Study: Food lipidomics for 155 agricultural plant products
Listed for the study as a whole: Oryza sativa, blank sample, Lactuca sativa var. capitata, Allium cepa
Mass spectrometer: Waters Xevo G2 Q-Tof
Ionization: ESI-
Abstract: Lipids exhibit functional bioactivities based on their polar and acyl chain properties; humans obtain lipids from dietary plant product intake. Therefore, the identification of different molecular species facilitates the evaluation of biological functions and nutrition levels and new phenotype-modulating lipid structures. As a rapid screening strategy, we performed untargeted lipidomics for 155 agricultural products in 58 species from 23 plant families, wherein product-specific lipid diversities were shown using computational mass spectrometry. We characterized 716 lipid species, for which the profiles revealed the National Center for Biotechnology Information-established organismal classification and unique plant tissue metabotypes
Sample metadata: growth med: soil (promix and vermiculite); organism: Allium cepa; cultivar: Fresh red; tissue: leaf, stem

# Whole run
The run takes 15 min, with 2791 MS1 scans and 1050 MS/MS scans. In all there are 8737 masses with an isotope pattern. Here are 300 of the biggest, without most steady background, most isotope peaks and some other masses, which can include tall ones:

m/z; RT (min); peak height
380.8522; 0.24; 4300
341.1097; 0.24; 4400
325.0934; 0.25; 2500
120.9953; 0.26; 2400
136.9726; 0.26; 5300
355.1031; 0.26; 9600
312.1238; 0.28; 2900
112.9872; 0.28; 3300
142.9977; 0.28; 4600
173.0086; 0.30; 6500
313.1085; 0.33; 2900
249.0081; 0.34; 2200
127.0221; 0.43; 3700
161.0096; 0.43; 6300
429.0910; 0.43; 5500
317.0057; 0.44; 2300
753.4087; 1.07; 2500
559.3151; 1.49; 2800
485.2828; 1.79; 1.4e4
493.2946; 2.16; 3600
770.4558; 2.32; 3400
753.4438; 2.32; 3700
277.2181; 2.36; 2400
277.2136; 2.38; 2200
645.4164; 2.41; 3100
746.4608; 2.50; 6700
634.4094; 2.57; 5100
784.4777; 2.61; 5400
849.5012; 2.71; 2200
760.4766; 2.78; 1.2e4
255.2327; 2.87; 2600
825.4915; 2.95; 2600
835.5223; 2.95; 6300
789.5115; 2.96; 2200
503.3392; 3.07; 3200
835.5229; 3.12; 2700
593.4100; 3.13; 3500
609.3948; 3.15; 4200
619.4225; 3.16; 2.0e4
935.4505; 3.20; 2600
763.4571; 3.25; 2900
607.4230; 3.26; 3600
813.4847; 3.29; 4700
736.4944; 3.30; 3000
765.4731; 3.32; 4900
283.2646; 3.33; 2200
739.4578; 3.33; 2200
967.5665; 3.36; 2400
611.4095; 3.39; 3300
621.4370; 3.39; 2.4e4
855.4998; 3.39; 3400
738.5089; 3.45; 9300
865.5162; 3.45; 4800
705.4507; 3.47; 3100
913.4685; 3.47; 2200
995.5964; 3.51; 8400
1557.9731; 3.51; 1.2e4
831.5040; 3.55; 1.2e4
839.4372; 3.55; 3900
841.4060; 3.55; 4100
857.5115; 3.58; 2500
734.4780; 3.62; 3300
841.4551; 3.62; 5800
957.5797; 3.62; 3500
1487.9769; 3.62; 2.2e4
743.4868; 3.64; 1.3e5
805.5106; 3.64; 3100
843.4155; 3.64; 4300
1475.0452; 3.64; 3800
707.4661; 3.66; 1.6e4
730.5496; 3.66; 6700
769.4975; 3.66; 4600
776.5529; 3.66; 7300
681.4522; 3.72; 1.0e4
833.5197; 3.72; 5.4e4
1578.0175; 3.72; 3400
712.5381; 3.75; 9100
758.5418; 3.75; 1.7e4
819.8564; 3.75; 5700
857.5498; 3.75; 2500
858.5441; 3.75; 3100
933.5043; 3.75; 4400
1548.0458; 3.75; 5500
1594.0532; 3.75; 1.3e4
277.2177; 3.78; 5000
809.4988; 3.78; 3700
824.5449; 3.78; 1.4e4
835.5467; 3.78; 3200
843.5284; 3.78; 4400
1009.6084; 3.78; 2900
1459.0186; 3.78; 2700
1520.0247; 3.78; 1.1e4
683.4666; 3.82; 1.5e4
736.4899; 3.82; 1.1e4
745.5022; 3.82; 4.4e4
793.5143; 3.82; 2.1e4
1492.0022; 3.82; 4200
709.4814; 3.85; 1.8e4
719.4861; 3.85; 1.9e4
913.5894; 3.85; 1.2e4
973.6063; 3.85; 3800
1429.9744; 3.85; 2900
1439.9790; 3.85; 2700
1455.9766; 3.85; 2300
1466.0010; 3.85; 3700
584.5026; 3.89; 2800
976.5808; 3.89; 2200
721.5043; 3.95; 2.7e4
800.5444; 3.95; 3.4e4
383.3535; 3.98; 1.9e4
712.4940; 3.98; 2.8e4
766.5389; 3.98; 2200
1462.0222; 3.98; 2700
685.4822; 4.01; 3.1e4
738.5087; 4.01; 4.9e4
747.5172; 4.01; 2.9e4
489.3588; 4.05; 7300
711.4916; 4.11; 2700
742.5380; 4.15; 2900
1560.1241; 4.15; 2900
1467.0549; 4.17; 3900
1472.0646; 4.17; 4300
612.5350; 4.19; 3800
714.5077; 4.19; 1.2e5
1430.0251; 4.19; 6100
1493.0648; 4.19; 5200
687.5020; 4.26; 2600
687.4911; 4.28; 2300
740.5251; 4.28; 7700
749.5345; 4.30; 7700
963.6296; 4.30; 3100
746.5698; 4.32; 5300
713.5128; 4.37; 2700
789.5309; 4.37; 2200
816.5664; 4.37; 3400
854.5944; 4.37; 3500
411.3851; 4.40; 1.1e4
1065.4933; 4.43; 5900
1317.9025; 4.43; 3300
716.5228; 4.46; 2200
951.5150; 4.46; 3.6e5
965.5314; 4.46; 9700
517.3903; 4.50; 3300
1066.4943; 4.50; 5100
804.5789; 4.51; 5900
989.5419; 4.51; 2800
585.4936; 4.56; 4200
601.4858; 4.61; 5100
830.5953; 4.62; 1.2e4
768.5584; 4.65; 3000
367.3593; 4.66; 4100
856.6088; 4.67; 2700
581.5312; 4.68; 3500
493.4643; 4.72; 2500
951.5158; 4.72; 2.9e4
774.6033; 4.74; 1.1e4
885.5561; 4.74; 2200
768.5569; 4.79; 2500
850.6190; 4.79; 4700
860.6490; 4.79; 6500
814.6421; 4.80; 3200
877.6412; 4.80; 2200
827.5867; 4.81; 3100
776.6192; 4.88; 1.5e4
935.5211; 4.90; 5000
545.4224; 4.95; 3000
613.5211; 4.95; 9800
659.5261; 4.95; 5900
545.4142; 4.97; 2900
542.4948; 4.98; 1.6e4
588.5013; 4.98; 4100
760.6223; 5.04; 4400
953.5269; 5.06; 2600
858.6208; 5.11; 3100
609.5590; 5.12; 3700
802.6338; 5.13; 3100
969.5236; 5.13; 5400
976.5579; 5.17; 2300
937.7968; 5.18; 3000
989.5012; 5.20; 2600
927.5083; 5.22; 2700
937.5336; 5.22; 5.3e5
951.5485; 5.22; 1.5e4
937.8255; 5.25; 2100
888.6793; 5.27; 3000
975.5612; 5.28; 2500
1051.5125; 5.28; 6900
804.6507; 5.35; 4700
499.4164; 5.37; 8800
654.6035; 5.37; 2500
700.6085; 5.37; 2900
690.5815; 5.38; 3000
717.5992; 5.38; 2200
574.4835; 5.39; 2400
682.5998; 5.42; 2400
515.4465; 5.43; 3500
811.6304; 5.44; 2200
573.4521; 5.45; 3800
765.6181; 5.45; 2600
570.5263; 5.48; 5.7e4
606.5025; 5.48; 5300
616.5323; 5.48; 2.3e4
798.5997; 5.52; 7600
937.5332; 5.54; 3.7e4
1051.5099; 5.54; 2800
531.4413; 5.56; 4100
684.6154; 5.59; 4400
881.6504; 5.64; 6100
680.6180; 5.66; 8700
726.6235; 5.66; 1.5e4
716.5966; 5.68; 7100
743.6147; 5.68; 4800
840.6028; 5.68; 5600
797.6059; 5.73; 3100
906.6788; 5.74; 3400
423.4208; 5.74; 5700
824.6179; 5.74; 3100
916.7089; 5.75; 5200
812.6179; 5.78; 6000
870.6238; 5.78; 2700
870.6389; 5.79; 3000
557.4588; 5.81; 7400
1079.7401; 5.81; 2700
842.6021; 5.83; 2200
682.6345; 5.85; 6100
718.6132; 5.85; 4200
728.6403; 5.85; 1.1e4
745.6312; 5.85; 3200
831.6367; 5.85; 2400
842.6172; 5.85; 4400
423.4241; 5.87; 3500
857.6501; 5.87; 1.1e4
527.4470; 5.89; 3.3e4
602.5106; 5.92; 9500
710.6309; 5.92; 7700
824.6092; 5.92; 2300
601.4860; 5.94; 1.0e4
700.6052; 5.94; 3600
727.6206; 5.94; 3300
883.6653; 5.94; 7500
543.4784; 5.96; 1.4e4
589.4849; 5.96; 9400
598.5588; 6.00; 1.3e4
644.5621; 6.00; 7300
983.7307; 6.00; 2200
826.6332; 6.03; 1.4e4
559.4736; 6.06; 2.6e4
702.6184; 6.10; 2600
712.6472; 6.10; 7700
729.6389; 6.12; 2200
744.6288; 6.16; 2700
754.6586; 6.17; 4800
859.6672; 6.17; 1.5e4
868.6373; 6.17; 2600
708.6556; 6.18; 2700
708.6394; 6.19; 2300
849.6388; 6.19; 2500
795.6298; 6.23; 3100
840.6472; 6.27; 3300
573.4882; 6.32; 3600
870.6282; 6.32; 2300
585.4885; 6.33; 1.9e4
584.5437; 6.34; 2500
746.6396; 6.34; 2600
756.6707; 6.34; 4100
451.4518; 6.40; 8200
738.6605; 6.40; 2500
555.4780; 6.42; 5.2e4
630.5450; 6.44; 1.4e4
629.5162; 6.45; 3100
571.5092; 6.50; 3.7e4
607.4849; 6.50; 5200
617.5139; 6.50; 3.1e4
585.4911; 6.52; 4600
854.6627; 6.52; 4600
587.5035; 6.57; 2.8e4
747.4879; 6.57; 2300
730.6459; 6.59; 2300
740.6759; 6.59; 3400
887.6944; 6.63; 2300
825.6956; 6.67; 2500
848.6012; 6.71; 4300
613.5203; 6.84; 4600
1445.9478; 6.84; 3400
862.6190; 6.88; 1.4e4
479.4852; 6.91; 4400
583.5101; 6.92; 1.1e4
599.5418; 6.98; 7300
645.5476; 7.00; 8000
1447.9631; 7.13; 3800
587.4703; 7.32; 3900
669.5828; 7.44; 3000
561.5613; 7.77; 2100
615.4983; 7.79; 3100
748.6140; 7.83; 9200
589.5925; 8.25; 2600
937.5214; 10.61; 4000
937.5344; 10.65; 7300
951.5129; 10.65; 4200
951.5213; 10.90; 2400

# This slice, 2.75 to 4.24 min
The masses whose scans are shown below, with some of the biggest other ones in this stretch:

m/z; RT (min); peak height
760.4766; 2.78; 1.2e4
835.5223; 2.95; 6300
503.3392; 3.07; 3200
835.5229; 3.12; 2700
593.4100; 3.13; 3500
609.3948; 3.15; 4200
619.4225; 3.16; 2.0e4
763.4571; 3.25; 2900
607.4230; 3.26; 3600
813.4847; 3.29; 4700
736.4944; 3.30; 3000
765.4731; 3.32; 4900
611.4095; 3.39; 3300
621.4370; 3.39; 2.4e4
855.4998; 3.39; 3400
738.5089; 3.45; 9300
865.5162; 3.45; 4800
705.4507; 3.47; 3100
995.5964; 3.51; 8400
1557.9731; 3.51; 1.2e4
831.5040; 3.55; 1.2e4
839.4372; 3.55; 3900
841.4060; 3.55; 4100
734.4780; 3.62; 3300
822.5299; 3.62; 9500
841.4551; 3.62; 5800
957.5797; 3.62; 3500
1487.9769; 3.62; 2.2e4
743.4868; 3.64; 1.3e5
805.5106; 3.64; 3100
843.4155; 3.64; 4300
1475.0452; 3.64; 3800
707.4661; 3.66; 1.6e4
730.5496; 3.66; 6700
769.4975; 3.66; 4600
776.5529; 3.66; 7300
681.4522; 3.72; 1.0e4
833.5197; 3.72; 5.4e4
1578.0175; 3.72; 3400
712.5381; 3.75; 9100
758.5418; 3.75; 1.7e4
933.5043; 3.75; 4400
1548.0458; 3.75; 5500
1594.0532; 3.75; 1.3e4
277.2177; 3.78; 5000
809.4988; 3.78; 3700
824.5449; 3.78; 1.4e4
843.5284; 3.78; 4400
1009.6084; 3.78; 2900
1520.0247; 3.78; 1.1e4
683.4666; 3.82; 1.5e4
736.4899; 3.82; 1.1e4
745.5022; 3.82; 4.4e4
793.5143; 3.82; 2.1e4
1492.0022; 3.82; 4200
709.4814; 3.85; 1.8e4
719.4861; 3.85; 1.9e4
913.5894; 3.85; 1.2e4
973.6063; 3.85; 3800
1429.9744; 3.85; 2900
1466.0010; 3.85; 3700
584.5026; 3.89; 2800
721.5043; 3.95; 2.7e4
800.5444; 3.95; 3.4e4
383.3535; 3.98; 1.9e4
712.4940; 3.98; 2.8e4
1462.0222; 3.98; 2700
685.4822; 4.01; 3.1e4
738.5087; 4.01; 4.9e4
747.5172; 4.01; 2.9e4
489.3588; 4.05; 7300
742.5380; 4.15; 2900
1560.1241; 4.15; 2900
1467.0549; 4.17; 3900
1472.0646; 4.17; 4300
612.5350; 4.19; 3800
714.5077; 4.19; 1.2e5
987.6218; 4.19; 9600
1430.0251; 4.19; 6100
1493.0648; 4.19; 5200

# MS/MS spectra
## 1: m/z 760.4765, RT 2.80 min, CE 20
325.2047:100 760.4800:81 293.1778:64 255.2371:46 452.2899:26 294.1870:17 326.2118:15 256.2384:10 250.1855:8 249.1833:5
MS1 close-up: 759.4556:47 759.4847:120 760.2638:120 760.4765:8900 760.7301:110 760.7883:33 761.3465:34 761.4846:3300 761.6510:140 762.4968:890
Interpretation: C39H71NO11P-; most likely C39H72NO11P as [M-H]-. No structure assigned. Class: Glycerophospholipids. This scan alone may not settle the call.
Peaks: 760.4800: C39H71NO11P- precursor; 325.2047: C21H27NO2-•; 294.1870: C20H24NO-; 293.1778: C20H23NO-•

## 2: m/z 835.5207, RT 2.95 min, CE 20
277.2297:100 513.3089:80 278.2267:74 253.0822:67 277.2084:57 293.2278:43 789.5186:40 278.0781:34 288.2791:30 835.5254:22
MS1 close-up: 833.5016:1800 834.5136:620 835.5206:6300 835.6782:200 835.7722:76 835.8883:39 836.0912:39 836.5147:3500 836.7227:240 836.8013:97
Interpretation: Tentative composition C46H75O13-. This scan alone may not settle the call.

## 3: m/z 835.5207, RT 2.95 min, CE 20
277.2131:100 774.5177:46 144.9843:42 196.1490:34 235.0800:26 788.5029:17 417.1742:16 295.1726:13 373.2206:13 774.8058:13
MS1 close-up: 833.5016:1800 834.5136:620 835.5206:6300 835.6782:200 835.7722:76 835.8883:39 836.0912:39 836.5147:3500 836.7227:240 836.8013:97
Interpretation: Tentative composition C46H75O13-. Much of the strong signal is not assigned to this ion.

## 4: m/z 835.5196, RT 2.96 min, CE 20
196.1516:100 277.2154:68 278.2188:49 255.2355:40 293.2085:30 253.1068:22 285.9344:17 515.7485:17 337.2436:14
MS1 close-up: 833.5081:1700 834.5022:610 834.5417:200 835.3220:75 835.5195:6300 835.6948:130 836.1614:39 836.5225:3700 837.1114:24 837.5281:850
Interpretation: Tentative composition C46H75O13-. This scan alone may not settle the call. Much of the strong signal is not assigned to this ion.

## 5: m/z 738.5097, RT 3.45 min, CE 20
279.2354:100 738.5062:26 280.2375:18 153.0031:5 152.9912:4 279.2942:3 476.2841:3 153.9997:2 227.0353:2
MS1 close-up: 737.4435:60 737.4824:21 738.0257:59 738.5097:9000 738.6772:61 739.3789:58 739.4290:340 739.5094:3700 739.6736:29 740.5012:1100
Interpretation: Composition C41H73NO8P-; not identified further. This scan alone may not settle the call.

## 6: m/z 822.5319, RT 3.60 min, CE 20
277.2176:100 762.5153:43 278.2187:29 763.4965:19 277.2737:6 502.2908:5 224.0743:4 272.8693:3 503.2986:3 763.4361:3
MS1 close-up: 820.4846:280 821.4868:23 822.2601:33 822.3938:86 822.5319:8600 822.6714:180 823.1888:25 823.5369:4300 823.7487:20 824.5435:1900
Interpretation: A weak lead: PC 36:6, C44H76NO8P, [M+HCOO]-.
Peaks: 502.2908: C25H45NO7P-; 277.2176: C18H29O2-

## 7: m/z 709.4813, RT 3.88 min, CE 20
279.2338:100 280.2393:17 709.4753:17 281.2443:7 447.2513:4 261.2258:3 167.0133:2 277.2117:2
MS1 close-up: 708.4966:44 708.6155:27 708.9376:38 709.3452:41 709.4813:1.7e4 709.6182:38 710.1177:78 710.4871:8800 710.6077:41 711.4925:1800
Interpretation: C40H71O8P, seen as [M-H]-: *OCC(COP(=O)(O)OC)O* with * = 2 chains, 36:4 in total. Only the total of carbons and double bonds is known.
Peaks: 709.4753: C40H70O8P- precursor; 447.2513: C22H40O7P-; 279.2338: C18H31O2-

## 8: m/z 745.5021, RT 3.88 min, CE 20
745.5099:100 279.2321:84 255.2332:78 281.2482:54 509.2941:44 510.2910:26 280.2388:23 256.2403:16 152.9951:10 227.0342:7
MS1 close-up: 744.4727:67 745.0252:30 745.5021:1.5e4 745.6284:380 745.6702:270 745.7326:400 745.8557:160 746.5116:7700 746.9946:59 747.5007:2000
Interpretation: Lipid: PG 16:0_18:2 (C40H75O10P, [M-H]-). Chain lengths come from the fragments; sn-positions and double-bond positions are open.
Peaks: 745.5099: C40H74O10P- precursor; 281.2482: C18H33O2-; 279.2321: C18H31O2-; 255.2332: C16H31O2-; 227.0342: C13H7O4-; 152.9951: C3H6O5P-

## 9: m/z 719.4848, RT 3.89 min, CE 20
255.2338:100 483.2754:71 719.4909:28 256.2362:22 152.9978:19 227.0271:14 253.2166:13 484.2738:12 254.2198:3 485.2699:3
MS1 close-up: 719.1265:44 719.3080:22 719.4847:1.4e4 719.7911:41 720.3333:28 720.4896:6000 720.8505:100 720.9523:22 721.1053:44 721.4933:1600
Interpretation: C38H72O10P-; most likely C38H73O10P as [M-H]-. No structure assigned. Class: Glycerophospholipids.
Peaks: 719.4909: C38H72O10P- precursor; 483.2754: C22H44O9P-; 255.2338: C16H31O2-; 253.2166: C16H29O2-

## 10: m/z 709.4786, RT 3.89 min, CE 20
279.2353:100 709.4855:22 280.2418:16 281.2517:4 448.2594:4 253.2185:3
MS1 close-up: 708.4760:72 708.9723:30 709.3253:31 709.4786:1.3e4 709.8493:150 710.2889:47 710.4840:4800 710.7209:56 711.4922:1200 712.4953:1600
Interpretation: C40H71O8P, seen as [M-H]-: *OCC(COP(=O)(O)OC)O* with * = 2 chains, 36:4 in total.
Peaks: 709.4855: C40H70O8P- precursor; 253.2185: C16H29O2-

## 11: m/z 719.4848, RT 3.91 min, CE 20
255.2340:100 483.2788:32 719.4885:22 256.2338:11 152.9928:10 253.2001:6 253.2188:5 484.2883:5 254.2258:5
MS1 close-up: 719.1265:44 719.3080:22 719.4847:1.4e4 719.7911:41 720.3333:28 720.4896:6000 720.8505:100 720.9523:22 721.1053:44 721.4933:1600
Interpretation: C38H72O10P-; most likely C38H73O10P as [M-H]-. No structure assigned.
Peaks: 719.4885: C38H72O10P- precursor; 255.2340: C16H31O2-

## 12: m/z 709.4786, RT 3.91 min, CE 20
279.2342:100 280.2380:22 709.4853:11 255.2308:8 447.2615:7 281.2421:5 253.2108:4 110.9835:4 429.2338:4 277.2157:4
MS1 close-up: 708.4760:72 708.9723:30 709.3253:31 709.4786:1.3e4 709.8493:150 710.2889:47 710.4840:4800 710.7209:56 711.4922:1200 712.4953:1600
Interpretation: *OCC(COP(=O)(O)OC)O* with * = 2 chains, 36:4 in total, C40H71O8P, [M-H]- (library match). Only the total of carbons and double bonds is known.
Peaks: 709.4853: C40H70O8P- precursor; 279.2342: C18H31O2-; 277.2157: C18H29O2-

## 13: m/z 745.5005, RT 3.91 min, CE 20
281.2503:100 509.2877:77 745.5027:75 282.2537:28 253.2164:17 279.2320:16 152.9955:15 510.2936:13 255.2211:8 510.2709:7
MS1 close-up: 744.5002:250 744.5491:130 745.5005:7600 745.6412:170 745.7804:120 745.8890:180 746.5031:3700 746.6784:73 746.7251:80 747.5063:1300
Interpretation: Lipid: PG 16:1_18:1 (C40H75O10P, [M-H]-). Chain lengths come from the fragments; sn-positions and double-bond positions are open.
Peaks: 745.5027: C40H74O10P- precursor; 509.2877: C24H46O9P-; 279.2320: C18H31O2-; 253.2164: C16H29O2-; 152.9955: C3H6O5P-

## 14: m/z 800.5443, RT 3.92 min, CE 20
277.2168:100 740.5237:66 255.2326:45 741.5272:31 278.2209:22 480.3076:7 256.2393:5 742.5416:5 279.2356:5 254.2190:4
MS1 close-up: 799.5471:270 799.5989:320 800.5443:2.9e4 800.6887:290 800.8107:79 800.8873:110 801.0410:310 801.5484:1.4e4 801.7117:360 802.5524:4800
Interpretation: [M+HCOO]- of PC 16:0_18:3, C42H78NO8P (rule-based lipid annotation).
Peaks: 740.5237: C41H75NO8P- loss of C2H4O2; 480.3076: C23H47NO7P-; 277.2168: C18H29O2-; 255.2326: C16H31O2-

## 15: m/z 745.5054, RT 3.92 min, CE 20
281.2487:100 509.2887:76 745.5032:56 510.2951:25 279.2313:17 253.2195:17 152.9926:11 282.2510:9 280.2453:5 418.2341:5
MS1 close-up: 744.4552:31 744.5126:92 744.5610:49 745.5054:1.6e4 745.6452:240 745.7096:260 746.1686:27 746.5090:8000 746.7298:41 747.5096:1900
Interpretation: Tentative composition C40H74O10P-.
Peaks: 745.5032: C40H74O10P- precursor; 509.2887: C24H46O9P-; 281.2487: C18H33O2-; 279.2313: C18H31O2-

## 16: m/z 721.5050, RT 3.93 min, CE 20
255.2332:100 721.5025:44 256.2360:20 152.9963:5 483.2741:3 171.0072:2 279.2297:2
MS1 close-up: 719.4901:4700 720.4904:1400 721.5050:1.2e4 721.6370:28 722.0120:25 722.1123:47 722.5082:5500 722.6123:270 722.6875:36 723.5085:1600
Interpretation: The fragments point to phosphatidylglycerol (or its isomer BMP): PG 16:0_16:0, C38H75O10P, [M-H]-. Branching and the place of the chain on the backbone are not determined.
Peaks: 721.5025: C38H74O10P- precursor; 255.2332: C16H31O2-; 152.9963: C3H6O5P-

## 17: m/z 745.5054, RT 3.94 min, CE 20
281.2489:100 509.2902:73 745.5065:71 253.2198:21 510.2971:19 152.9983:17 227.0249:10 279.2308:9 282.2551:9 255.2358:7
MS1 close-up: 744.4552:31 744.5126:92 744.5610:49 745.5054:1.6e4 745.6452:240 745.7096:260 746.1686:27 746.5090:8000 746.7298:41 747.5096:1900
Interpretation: Tentative composition C40H74O10P-.
Peaks: 745.5065: C40H74O10P- precursor; 509.2902: C24H46O9P-; 281.2489: C18H33O2-; 279.2308: C18H31O2-

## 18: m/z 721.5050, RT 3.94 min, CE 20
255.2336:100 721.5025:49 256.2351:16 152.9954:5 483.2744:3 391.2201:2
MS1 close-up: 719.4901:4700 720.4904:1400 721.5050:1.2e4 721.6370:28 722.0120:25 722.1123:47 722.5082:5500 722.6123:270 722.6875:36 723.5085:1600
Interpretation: PG 16:0_16:0, C38H75O10P, [M-H]-; phosphatidylglycerol (or its isomer BMP) by its class-specific fragments.
Peaks: 721.5025: C38H74O10P- precursor; 255.2336: C16H31O2-; 152.9954: C3H6O5P-

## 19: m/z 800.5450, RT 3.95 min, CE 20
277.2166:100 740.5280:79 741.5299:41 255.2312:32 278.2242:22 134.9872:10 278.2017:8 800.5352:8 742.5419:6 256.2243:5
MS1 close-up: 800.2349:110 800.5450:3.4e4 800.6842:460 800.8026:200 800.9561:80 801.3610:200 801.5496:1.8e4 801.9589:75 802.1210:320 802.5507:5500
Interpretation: [M+HCOO]- of PC 16:0_18:3, C42H78NO8P (rule-based lipid annotation). Double-bond positions are not determined.
Peaks: 800.5352: C43H79NO10P- precursor; 741.5299: C41H76NO8P-•; 277.2166: C18H29O2-; 255.2312: C16H31O2-

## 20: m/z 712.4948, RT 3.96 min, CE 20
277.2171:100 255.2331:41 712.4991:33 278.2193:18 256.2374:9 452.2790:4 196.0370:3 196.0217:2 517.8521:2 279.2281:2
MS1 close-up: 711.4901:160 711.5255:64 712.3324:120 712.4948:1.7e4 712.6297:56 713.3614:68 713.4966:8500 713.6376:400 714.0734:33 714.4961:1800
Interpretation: The fragments point to phosphatidylethanolamine: PE 16:0_18:3, C39H72NO8P, [M-H]-.
Peaks: 712.4991: C39H71NO8P- precursor; 277.2171: C18H29O2-; 255.2331: C16H31O2-

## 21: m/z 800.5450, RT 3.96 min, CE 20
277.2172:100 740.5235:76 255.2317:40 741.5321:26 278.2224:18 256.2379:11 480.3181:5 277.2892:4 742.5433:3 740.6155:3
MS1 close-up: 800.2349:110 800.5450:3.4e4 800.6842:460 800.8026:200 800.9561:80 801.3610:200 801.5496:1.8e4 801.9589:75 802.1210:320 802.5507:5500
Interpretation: The fragments point to phosphatidylcholine: PC 16:0_18:3, C42H78NO8P, [M+HCOO]-.
Peaks: 741.5321: C41H76NO8P-•; 740.5235: C41H75NO8P- loss of C2H4O2; 277.2172: C18H29O2-; 255.2317: C16H31O2-

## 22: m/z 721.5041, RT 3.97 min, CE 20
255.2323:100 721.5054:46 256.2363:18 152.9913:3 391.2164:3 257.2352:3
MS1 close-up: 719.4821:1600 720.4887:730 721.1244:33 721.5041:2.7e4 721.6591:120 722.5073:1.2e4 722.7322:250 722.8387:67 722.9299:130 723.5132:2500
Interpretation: [M-H]- of PG 16:0_16:0, C38H75O10P; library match, given at the level the spectrum supports. The spectrum gives chain length, not branching or attachment site. Class: phosphatidylglycerol (or its isomer BMP).
Peaks: 721.5054: C38H74O10P- precursor; 255.2323: C16H31O2-

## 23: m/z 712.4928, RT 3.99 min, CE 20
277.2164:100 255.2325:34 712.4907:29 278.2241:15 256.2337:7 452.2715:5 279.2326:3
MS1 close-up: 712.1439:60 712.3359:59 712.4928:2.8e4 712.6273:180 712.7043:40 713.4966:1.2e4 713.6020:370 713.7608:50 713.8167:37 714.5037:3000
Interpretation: C39H71NO8P-; most likely C39H72NO8P as [M-H]-. No structure assigned. Class: Glycerophospholipids.
Peaks: 712.4907: C39H71NO8P- precursor; 277.2164: C18H29O2-; 255.2325: C16H31O2-

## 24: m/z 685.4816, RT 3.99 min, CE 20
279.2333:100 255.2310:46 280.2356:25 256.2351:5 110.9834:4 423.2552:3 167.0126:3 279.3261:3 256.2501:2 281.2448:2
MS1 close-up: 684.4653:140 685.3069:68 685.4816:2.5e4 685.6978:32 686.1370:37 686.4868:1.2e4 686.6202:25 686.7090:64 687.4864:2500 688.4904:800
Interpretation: C38H70O8P-; most likely C38H71O8P as [M-H]-. No structure assigned. Class: Glycerophospholipids.
Peaks: 279.2333: C18H31O2-; 255.2310: C16H31O2-
Chance of each structure for C38H71O8P [M-H]-: CCCCCC=CCC=CCCCCCCCC(=O)OCC(COP(=O)(O)OC)OC(=O)CCCCCCCCCCCCCCC (in silico) 0.13; CCCCCCC=CCCCCCCCC(=O)OCC(COP(=O)(O)OC)OC(=O)CCCCCCCC=CCCCCCCCC 0.11; CCCCCCCC=CCCCCCCCC(=O)OCC(COP(=O)(O)OC)OC(=O)CCCCCCCC=CCCCCCCC 0.04; not listed 0.72

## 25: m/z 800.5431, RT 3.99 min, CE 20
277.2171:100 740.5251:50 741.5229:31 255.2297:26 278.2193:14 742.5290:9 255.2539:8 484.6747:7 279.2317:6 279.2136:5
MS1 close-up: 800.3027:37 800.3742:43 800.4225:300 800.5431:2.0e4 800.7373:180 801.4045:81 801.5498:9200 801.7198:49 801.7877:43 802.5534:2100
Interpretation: C43H79NO10P-; most likely C42H78NO8P as [M+HCOO]-. No structure assigned. Class: Glycerophospholipids.
Peaks: 740.5251: C41H75NO8P- loss of C2H4O2; 279.2317: C18H31O2-; 277.2171: C18H29O2-

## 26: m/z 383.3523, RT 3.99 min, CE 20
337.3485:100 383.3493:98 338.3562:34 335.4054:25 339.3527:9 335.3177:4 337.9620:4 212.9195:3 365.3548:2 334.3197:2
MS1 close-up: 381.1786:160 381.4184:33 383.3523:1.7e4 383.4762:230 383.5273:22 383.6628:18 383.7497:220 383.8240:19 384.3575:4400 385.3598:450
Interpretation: Composition C24H47O3-; not identified further. Class: Fatty Acyls.
Peaks: 383.3493: C24H47O3- precursor; 337.3485: C23H45O- loss of CH2O2

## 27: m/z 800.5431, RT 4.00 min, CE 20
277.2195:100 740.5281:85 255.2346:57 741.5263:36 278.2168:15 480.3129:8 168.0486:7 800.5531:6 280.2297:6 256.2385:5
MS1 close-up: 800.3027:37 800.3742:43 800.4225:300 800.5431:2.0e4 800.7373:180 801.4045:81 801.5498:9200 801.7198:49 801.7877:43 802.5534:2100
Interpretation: Level 3: PC 16:0_18:3 | C42H78NO8P | [M+HCOO]-.
Peaks: 741.5263: C41H76NO8P-•; 280.2297: C17H30NO2-

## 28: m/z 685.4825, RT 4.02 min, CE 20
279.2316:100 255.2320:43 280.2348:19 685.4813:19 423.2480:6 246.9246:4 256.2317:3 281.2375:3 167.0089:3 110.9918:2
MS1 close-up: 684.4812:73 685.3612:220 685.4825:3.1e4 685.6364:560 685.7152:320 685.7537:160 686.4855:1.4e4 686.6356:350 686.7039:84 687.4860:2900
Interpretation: C38H70O8P-; most likely C38H71O8P as [M-H]-. No structure assigned. Class: Glycerophospholipids.
Peaks: 685.4813: C38H70O8P- precursor; 423.2480: C20H40O7P-; 279.2316: C18H31O2-; 255.2320: C16H31O2-
Chance of each structure for C38H71O8P [M-H]-: CCCCCC=CCC=CCCCCCCCC(=O)OCC(COP(=O)(O)OC)OC(=O)CCCCCCCCCCCCCCC (in silico) 0.13; CCCCCCC=CCCCCCCCC(=O)OCC(COP(=O)(O)OC)OC(=O)CCCCCCCC=CCCCCCCCC 0.11; CCCCCCCC=CCCCCCCCC(=O)OCC(COP(=O)(O)OC)OC(=O)CCCCCCCC=CCCCCCCC 0.04; not listed 0.72

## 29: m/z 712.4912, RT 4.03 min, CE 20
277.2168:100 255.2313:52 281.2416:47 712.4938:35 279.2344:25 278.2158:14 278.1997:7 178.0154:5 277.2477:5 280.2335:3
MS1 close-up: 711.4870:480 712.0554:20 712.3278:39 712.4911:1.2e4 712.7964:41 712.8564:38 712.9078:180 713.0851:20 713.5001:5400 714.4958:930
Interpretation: phosphatidylethanolamine; PE 16:0_18:3; C39H72NO8P; [M-H]-. Double-bond positions are not determined.
Peaks: 712.4938: C39H71NO8P- precursor; 279.2344: C18H31O2-; 277.2168: C18H29O2-; 255.2313: C16H31O2-

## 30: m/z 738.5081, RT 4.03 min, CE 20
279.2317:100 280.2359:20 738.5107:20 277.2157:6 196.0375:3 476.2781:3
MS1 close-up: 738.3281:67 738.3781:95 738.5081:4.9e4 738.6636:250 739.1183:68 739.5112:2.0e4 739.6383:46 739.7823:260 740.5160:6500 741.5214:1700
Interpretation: Lipid: PE 18:2_18:2 (C41H74NO8P, [M-H]-).
Peaks: 738.5107: C41H73NO8P- precursor; 279.2317: C18H31O2-; 277.2157: C18H29O2-

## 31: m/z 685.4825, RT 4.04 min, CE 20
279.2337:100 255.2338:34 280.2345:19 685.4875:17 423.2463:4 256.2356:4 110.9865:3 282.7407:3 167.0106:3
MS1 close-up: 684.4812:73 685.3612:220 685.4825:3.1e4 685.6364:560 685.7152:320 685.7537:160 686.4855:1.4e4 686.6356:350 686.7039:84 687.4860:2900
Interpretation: C38H70O8P-; most likely C38H71O8P as [M-H]-. No structure assigned. Class: Glycerophospholipids.
Peaks: 685.4875: C38H70O8P- precursor; 279.2337: C18H31O2-; 255.2338: C16H31O2-
Chance of each structure for C38H71O8P [M-H]-: CCCCCC=CCC=CCCCCCCCC(=O)OCC(COP(=O)(O)OC)OC(=O)CCCCCCCCCCCCCCC (in silico) 0.13; CCCCCCC=CCCCCCCCC(=O)OCC(COP(=O)(O)OC)OC(=O)CCCCCCCC=CCCCCCCCC 0.11; CCCCCCCC=CCCCCCCCC(=O)OCC(COP(=O)(O)OC)OC(=O)CCCCCCCC=CCCCCCCC 0.04; not listed 0.72

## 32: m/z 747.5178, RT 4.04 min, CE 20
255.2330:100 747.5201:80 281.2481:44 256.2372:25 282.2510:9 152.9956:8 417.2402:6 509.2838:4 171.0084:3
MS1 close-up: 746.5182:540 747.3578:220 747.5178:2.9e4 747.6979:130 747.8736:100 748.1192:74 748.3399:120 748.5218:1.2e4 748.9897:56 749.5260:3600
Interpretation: Lipid: PG 16:0_18:1 (C40H77O10P, [M-H]-).
Peaks: 747.5201: C40H76O10P- precursor; 417.2402: C21H38O6P-; 281.2481: C18H33O2-; 255.2330: C16H31O2-; 152.9956: C3H6O5P-

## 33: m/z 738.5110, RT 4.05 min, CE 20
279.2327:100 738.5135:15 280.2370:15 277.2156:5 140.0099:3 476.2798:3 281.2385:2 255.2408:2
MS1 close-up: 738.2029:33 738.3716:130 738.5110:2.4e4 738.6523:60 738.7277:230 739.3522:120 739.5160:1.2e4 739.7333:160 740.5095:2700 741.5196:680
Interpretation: C41H73NO8P-; most likely C41H74NO8P as [M-H]-. No structure assigned. Class: Glycerophospholipids.
Peaks: 738.5135: C41H73NO8P- precursor; 279.2327: C18H31O2-; 277.2156: C18H29O2-

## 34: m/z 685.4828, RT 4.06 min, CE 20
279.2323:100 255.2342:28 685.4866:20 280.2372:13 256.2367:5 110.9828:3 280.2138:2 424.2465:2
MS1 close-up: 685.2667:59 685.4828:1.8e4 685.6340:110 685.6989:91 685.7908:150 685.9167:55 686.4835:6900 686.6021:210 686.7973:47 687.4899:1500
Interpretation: C38H70O8P-; most likely C38H71O8P as [M-H]-. No structure assigned.
Peaks: 685.4866: C38H70O8P- precursor; 279.2323: C18H31O2-; 255.2342: C16H31O2-
Chance of each structure for C38H71O8P [M-H]-: CCCCCC=CCC=CCCCCCCCC(=O)OCC(COP(=O)(O)OC)OC(=O)CCCCCCCCCCCCCCC (in silico) 0.13; CCCCCCC=CCCCCCCCC(=O)OCC(COP(=O)(O)OC)OC(=O)CCCCCCCC=CCCCCCCCC 0.11; CCCCCCCC=CCCCCCCCC(=O)OCC(COP(=O)(O)OC)OC(=O)CCCCCCCC=CCCCCCCC 0.04; not listed 0.72

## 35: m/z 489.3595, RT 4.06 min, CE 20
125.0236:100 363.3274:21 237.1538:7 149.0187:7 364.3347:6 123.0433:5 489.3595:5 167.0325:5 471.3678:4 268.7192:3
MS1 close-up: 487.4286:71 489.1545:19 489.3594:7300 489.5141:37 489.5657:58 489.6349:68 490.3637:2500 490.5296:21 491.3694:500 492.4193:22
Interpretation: Composition C30H49O5-; not identified further.
Peaks: 489.3595: C30H49O5- precursor; 363.3274: C24H43O2- loss of C6H6O3; 125.0236: C6H5O3-

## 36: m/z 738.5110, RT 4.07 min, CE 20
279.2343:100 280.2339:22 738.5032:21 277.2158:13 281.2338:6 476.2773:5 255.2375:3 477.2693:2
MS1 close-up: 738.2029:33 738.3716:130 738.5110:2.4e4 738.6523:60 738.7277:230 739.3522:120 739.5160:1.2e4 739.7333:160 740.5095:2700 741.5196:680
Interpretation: C41H73NO8P-; most likely C41H74NO8P as [M-H]-. No structure assigned. Class: Glycerophospholipids.
Peaks: 738.5032: C41H73NO8P- precursor; 476.2773: C23H43NO7P-; 279.2343: C18H31O2-; 277.2158: C18H29O2-

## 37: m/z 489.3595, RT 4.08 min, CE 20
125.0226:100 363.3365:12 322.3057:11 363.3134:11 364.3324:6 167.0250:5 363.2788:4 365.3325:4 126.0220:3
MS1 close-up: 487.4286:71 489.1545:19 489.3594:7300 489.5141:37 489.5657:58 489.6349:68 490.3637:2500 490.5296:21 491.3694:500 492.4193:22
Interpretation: Tentative composition C30H49O5-. This scan alone may not settle the call. Much of the strong signal is not assigned to this ion.

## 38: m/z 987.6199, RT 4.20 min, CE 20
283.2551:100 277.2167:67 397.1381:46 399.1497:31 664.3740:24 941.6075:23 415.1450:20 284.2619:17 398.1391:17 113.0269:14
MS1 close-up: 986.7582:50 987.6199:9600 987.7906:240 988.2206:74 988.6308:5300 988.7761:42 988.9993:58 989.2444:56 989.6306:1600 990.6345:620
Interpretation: Tentative composition C52H92O15P-.
Peaks: 941.6075: C51H90O13P- loss of CH2O2; 664.3740: C36H57O9P-•; 277.2167: C18H29O2-

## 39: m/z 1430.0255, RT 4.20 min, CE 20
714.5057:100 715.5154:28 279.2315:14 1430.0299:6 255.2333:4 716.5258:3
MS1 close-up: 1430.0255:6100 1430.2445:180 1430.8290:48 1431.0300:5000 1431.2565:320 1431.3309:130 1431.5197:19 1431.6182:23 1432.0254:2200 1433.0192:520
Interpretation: Composition C78H147N2O16P2-; not identified further. Another ion of the same compound would help confirm this. Much of the strong signal is not assigned to this ion.

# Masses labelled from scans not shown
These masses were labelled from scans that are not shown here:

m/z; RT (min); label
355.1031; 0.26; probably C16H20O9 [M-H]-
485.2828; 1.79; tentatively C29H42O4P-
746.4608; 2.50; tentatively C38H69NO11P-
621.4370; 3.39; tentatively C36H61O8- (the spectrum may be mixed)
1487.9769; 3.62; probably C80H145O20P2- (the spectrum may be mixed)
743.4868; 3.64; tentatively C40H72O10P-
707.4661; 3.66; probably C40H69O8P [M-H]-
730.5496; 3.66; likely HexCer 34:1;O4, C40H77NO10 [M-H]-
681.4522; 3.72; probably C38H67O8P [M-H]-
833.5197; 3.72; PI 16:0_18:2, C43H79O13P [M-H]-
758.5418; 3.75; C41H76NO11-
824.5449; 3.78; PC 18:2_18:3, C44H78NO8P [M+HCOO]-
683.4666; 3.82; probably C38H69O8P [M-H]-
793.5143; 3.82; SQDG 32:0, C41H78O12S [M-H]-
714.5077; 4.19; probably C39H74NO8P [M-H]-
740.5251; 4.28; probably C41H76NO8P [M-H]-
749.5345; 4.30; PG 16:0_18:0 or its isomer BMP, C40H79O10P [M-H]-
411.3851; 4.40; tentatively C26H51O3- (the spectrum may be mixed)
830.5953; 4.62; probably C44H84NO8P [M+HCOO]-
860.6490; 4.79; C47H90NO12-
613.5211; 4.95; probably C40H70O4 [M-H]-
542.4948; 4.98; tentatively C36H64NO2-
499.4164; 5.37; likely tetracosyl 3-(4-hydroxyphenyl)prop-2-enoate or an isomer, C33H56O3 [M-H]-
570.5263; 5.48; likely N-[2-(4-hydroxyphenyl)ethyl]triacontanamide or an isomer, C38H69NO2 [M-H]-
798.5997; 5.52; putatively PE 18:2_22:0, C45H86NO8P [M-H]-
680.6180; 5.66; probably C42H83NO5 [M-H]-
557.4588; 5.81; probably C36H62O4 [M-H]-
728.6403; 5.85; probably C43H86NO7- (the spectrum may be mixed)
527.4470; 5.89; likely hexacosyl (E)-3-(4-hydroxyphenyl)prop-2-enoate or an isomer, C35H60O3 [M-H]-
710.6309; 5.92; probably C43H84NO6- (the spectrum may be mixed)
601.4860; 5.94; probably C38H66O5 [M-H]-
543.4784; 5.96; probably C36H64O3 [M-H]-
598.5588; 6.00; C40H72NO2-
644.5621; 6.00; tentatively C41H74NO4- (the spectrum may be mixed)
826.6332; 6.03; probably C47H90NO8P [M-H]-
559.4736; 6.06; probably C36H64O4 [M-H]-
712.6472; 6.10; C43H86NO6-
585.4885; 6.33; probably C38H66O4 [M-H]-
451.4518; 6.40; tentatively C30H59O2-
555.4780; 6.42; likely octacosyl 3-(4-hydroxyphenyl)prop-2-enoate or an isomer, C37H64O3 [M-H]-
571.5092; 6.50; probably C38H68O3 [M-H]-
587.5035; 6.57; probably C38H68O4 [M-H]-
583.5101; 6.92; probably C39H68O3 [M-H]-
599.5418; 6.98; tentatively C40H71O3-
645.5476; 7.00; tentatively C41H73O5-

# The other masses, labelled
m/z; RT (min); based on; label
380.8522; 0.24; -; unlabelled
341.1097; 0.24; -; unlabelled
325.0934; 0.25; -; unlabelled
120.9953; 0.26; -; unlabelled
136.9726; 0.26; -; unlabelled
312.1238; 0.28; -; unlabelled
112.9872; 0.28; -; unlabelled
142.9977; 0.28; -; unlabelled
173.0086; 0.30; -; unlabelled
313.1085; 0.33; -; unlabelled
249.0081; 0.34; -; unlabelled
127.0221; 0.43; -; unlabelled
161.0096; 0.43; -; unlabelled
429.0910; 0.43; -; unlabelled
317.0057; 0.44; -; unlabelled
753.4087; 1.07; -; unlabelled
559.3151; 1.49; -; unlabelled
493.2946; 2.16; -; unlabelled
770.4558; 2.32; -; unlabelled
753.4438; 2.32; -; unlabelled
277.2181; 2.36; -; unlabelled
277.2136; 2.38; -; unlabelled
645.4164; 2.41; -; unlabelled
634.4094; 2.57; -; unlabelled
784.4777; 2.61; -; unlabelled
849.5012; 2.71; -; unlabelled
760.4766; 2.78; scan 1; probably C39H72NO11P [M-H]-
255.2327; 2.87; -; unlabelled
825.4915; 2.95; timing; probably [M+Cl]- of the molecule that gives 835.5223 (tentatively C45H74O11)
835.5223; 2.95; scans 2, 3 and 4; tentatively C46H75O13-, which with 789.5115 and 825.4915 fits [M+HCOO]- of C45H74O11
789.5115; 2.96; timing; probably [M-H]- of the molecule that gives 835.5223 (tentatively C45H74O11)
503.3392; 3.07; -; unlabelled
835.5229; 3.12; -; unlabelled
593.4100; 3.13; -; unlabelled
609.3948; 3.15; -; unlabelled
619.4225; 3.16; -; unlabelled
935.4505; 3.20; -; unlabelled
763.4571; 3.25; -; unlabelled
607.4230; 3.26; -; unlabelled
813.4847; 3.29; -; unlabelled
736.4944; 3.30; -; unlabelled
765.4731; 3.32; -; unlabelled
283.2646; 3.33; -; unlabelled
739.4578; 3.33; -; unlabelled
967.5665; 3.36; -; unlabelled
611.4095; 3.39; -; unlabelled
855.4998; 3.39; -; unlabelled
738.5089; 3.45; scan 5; probably C41H73NO8P-
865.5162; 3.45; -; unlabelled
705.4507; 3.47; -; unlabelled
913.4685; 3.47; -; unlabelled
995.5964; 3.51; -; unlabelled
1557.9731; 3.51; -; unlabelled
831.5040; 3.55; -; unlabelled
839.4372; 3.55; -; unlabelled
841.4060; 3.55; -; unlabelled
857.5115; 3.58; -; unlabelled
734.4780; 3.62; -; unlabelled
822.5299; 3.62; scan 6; tentatively PC 36:6, C44H76NO8P [M+HCOO]-
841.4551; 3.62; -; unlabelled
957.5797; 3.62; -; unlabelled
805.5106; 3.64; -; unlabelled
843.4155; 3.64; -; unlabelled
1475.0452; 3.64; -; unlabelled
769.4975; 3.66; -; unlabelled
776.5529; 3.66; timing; probably [M+HCOO]- of the molecule that gives 730.5496 (likely HexCer 34:1;O4)
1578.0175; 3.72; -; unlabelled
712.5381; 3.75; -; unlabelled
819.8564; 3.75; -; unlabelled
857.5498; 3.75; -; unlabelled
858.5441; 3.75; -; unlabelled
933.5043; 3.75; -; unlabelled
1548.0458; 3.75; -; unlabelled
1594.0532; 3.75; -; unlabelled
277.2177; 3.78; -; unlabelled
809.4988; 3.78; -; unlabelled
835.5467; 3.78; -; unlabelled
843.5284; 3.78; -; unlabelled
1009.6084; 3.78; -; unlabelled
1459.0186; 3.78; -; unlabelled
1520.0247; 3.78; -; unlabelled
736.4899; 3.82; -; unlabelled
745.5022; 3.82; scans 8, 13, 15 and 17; PG 16:0_18:2 or its isomer BMP, C40H75O10P [M-H]-
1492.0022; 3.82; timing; probably [2M-H]- of the molecule that gives 745.5022 (PG 16:0_18:2 or its isomer BMP)
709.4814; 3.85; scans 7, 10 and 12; probably C40H71O8P [M-H]-
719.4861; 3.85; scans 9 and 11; probably C38H73O10P [M-H]-
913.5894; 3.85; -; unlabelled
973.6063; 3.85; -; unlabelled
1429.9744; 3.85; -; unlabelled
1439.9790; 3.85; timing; probably [2M-H]- of the molecule that gives 719.4861 (C38H73O10P)
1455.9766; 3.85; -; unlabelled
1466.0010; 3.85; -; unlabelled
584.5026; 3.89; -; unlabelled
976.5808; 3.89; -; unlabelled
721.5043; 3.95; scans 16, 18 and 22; PG 16:0_16:0 or its isomer BMP, C38H75O10P [M-H]-
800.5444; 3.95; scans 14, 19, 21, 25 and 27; PC 16:0_18:3, C42H78NO8P [M+HCOO]-
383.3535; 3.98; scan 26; C24H47O3-
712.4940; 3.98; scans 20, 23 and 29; PE 16:0_18:3, C39H72NO8P [M-H]-
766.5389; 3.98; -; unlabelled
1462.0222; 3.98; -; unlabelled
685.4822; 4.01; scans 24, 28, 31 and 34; probably C38H71O8P [M-H]-
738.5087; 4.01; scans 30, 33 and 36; PE 18:2_18:2, C41H74NO8P [M-H]-
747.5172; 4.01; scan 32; PG 16:0_18:1 or its isomer BMP, C40H77O10P [M-H]-
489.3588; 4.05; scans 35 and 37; C30H49O5-
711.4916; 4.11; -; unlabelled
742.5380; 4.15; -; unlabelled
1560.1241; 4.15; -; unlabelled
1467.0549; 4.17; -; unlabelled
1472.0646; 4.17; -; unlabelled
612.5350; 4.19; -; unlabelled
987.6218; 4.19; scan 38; tentatively C52H92O15P-
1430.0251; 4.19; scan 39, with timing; probably [2M-H]- of the molecule that gives 714.5077 (C39H74NO8P)
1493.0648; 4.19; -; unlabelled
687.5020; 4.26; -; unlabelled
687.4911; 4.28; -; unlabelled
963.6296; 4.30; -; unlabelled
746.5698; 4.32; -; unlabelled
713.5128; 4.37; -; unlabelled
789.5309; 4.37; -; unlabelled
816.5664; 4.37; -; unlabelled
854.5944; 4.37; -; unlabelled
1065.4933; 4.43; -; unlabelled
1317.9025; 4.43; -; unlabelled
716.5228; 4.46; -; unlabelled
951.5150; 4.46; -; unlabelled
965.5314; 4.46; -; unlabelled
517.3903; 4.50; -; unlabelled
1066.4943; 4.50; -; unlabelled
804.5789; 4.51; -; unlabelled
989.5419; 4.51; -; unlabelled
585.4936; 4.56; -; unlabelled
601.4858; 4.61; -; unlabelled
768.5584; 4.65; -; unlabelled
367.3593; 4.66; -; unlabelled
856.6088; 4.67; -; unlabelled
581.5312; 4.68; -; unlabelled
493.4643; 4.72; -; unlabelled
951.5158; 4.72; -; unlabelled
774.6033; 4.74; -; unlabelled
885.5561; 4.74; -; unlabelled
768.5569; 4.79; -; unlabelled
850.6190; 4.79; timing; probably [M+Cl]- of the molecule that gives 860.6490 (C46H89NO10)
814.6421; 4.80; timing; probably [M-H]- of the molecule that gives 860.6490 (C46H89NO10)
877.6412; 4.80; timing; probably [M+NO3]- of the molecule that gives 860.6490 (C46H89NO10)
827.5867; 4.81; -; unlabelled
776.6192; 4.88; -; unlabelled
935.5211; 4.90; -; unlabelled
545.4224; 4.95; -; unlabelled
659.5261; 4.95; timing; probably [M+HCOO]- of the molecule that gives 613.5211 (C40H70O4)
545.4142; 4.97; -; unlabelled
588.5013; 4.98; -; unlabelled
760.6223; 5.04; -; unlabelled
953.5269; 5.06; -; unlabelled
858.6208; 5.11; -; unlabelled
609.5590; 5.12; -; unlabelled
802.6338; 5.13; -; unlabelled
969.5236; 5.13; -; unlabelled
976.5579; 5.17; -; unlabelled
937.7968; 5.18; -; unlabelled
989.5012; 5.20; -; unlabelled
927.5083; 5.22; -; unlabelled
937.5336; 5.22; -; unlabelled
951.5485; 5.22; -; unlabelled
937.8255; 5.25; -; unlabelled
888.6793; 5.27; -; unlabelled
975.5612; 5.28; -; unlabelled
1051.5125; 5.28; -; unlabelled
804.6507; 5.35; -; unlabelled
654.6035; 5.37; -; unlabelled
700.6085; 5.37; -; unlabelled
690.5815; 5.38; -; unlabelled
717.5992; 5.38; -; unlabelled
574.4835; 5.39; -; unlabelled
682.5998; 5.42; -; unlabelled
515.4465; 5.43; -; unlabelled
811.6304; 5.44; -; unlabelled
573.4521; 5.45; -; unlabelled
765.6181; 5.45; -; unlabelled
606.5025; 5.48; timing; probably [M+Cl]- of the molecule that gives 570.5263 (likely N-[2-(4-hydroxyphenyl)ethyl]triacontanamide or an isomer)
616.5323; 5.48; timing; probably [M+HCOO]- of the molecule that gives 570.5263 (likely N-[2-(4-hydroxyphenyl)ethyl]triacontanamide or an isomer)
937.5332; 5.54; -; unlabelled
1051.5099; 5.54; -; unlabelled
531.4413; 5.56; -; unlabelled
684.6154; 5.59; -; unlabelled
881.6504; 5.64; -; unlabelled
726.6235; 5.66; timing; probably [M+HCOO]- of the molecule that gives 680.6180 (C42H83NO5)
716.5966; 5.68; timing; probably [M+Cl]- of the molecule that gives 680.6180 (C42H83NO5)
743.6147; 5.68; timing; probably [M+NO3]- of the molecule that gives 680.6180 (C42H83NO5)
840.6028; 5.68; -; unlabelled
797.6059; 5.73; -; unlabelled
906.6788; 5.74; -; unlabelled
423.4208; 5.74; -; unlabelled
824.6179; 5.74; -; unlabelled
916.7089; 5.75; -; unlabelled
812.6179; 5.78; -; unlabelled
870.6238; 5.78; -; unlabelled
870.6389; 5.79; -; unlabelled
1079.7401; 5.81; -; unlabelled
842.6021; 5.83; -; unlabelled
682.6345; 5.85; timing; probably [M-H]- of the molecule that gives 728.6403 (C42H85NO5)
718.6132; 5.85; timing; probably [M+Cl]- of the molecule that gives 728.6403 (C42H85NO5)
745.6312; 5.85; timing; probably [M+NO3]- of the molecule that gives 728.6403 (C42H85NO5)
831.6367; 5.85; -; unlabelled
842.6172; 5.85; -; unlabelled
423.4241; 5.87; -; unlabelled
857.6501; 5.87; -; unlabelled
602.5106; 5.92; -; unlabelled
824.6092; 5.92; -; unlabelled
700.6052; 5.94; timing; probably [M+Cl]- of the molecule that gives 710.6309 (C42H83NO4)
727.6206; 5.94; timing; probably [M+NO3]- of the molecule that gives 710.6309 (C42H83NO4)
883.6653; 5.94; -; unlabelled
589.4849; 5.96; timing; probably [M+HCOO]- of the molecule that gives 543.4784 (C36H64O3)
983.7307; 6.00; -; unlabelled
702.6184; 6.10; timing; probably [M+Cl]- of the molecule that gives 712.6472 (C42H85NO4)
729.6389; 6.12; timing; probably [M+NO3]- of the molecule that gives 712.6472 (C42H85NO4)
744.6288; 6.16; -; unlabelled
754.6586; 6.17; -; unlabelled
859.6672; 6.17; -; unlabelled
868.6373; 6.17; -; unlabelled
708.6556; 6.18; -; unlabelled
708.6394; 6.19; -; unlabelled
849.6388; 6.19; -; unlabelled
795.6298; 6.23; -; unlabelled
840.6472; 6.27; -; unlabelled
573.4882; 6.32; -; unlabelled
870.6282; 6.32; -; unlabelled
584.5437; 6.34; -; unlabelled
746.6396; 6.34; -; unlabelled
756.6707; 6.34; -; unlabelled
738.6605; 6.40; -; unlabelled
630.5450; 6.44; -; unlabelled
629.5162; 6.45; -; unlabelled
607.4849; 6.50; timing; probably [M+Cl]- of the molecule that gives 571.5092 (C38H68O3)
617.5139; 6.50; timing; probably [M+HCOO]- of the molecule that gives 571.5092 (C38H68O3)
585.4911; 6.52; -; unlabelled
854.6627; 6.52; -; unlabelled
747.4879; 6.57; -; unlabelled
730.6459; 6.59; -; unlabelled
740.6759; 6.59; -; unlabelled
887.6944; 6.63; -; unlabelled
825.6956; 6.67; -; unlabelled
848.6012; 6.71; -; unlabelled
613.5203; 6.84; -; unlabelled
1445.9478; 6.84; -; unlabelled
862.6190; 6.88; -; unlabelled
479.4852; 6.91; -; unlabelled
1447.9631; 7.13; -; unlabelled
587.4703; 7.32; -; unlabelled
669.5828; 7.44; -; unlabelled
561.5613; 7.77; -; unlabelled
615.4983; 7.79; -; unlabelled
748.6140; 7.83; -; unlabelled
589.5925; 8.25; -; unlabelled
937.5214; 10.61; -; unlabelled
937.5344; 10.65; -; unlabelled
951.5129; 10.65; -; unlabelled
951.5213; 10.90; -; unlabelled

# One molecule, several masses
- At 2.95 min, 3 masses probably come from one molecule, C45H74O11: 835.5223 [M+HCOO]-, 789.5115 [M-H]- and 825.4915 [M+Cl]-.
- At 3.66 min, 2 masses probably come from one molecule, likely HexCer 34:1;O4 (C40H77NO10): 730.5496 [M-H]- and 776.5529 [M+HCOO]-.
- At 3.82 min, 2 masses probably come from one molecule, PG 16:0_18:2 or its isomer BMP (C40H75O10P): 745.5022 [M-H]- and 1492.0022 [2M-H]-.
- At 3.85 min, 2 masses probably come from one molecule, C38H73O10P: 719.4861 [M-H]- and 1439.9790 [2M-H]-.
- At 4.19 min, 2 masses probably come from one molecule, C39H74NO8P: 714.5077 [M-H]- and 1430.0251 [2M-H]-.
- At 4.79 min, 4 masses probably come from one molecule, C46H89NO10: 860.6490 [M+HCOO]-, 814.6421 [M-H]-, 850.6190 [M+Cl]- and 877.6412 [M+NO3]-.
- At 4.95 min, 2 masses probably come from one molecule, C40H70O4: 613.5211 [M-H]- and 659.5261 [M+HCOO]-.
- At 5.48 min, 3 masses probably come from one molecule, likely N-[2-(4-hydroxyphenyl)ethyl]triacontanamide or an isomer (C38H69NO2): 570.5263 [M-H]-, 616.5323 [M+HCOO]- and 606.5025 [M+Cl]-.
- At 5.66 min, 4 masses probably come from one molecule, C42H83NO5: 680.6180 [M-H]-, 726.6235 [M+HCOO]-, 716.5966 [M+Cl]- and 743.6147 [M+NO3]-.
- At 5.85 min, 4 masses probably come from one molecule, C42H85NO5: 728.6403 [M+HCOO]-, 682.6345 [M-H]-, 718.6132 [M+Cl]- and 745.6312 [M+NO3]-.
- At 5.92 min, 3 masses probably come from one molecule, C42H83NO4: 710.6309 [M+HCOO]-, 700.6052 [M+Cl]- and 727.6206 [M+NO3]-.
- At 5.96 min, 2 masses probably come from one molecule, C36H64O3: 543.4784 [M-H]- and 589.4849 [M+HCOO]-.
- At 6.10 min, 3 masses probably come from one molecule, C42H85NO4: 712.6472 [M+HCOO]-, 702.6184 [M+Cl]- and 729.6389 [M+NO3]-.
- At 6.50 min, 3 masses probably come from one molecule, C38H68O3: 571.5092 [M-H]-, 617.5139 [M+HCOO]- and 607.4849 [M+Cl]-.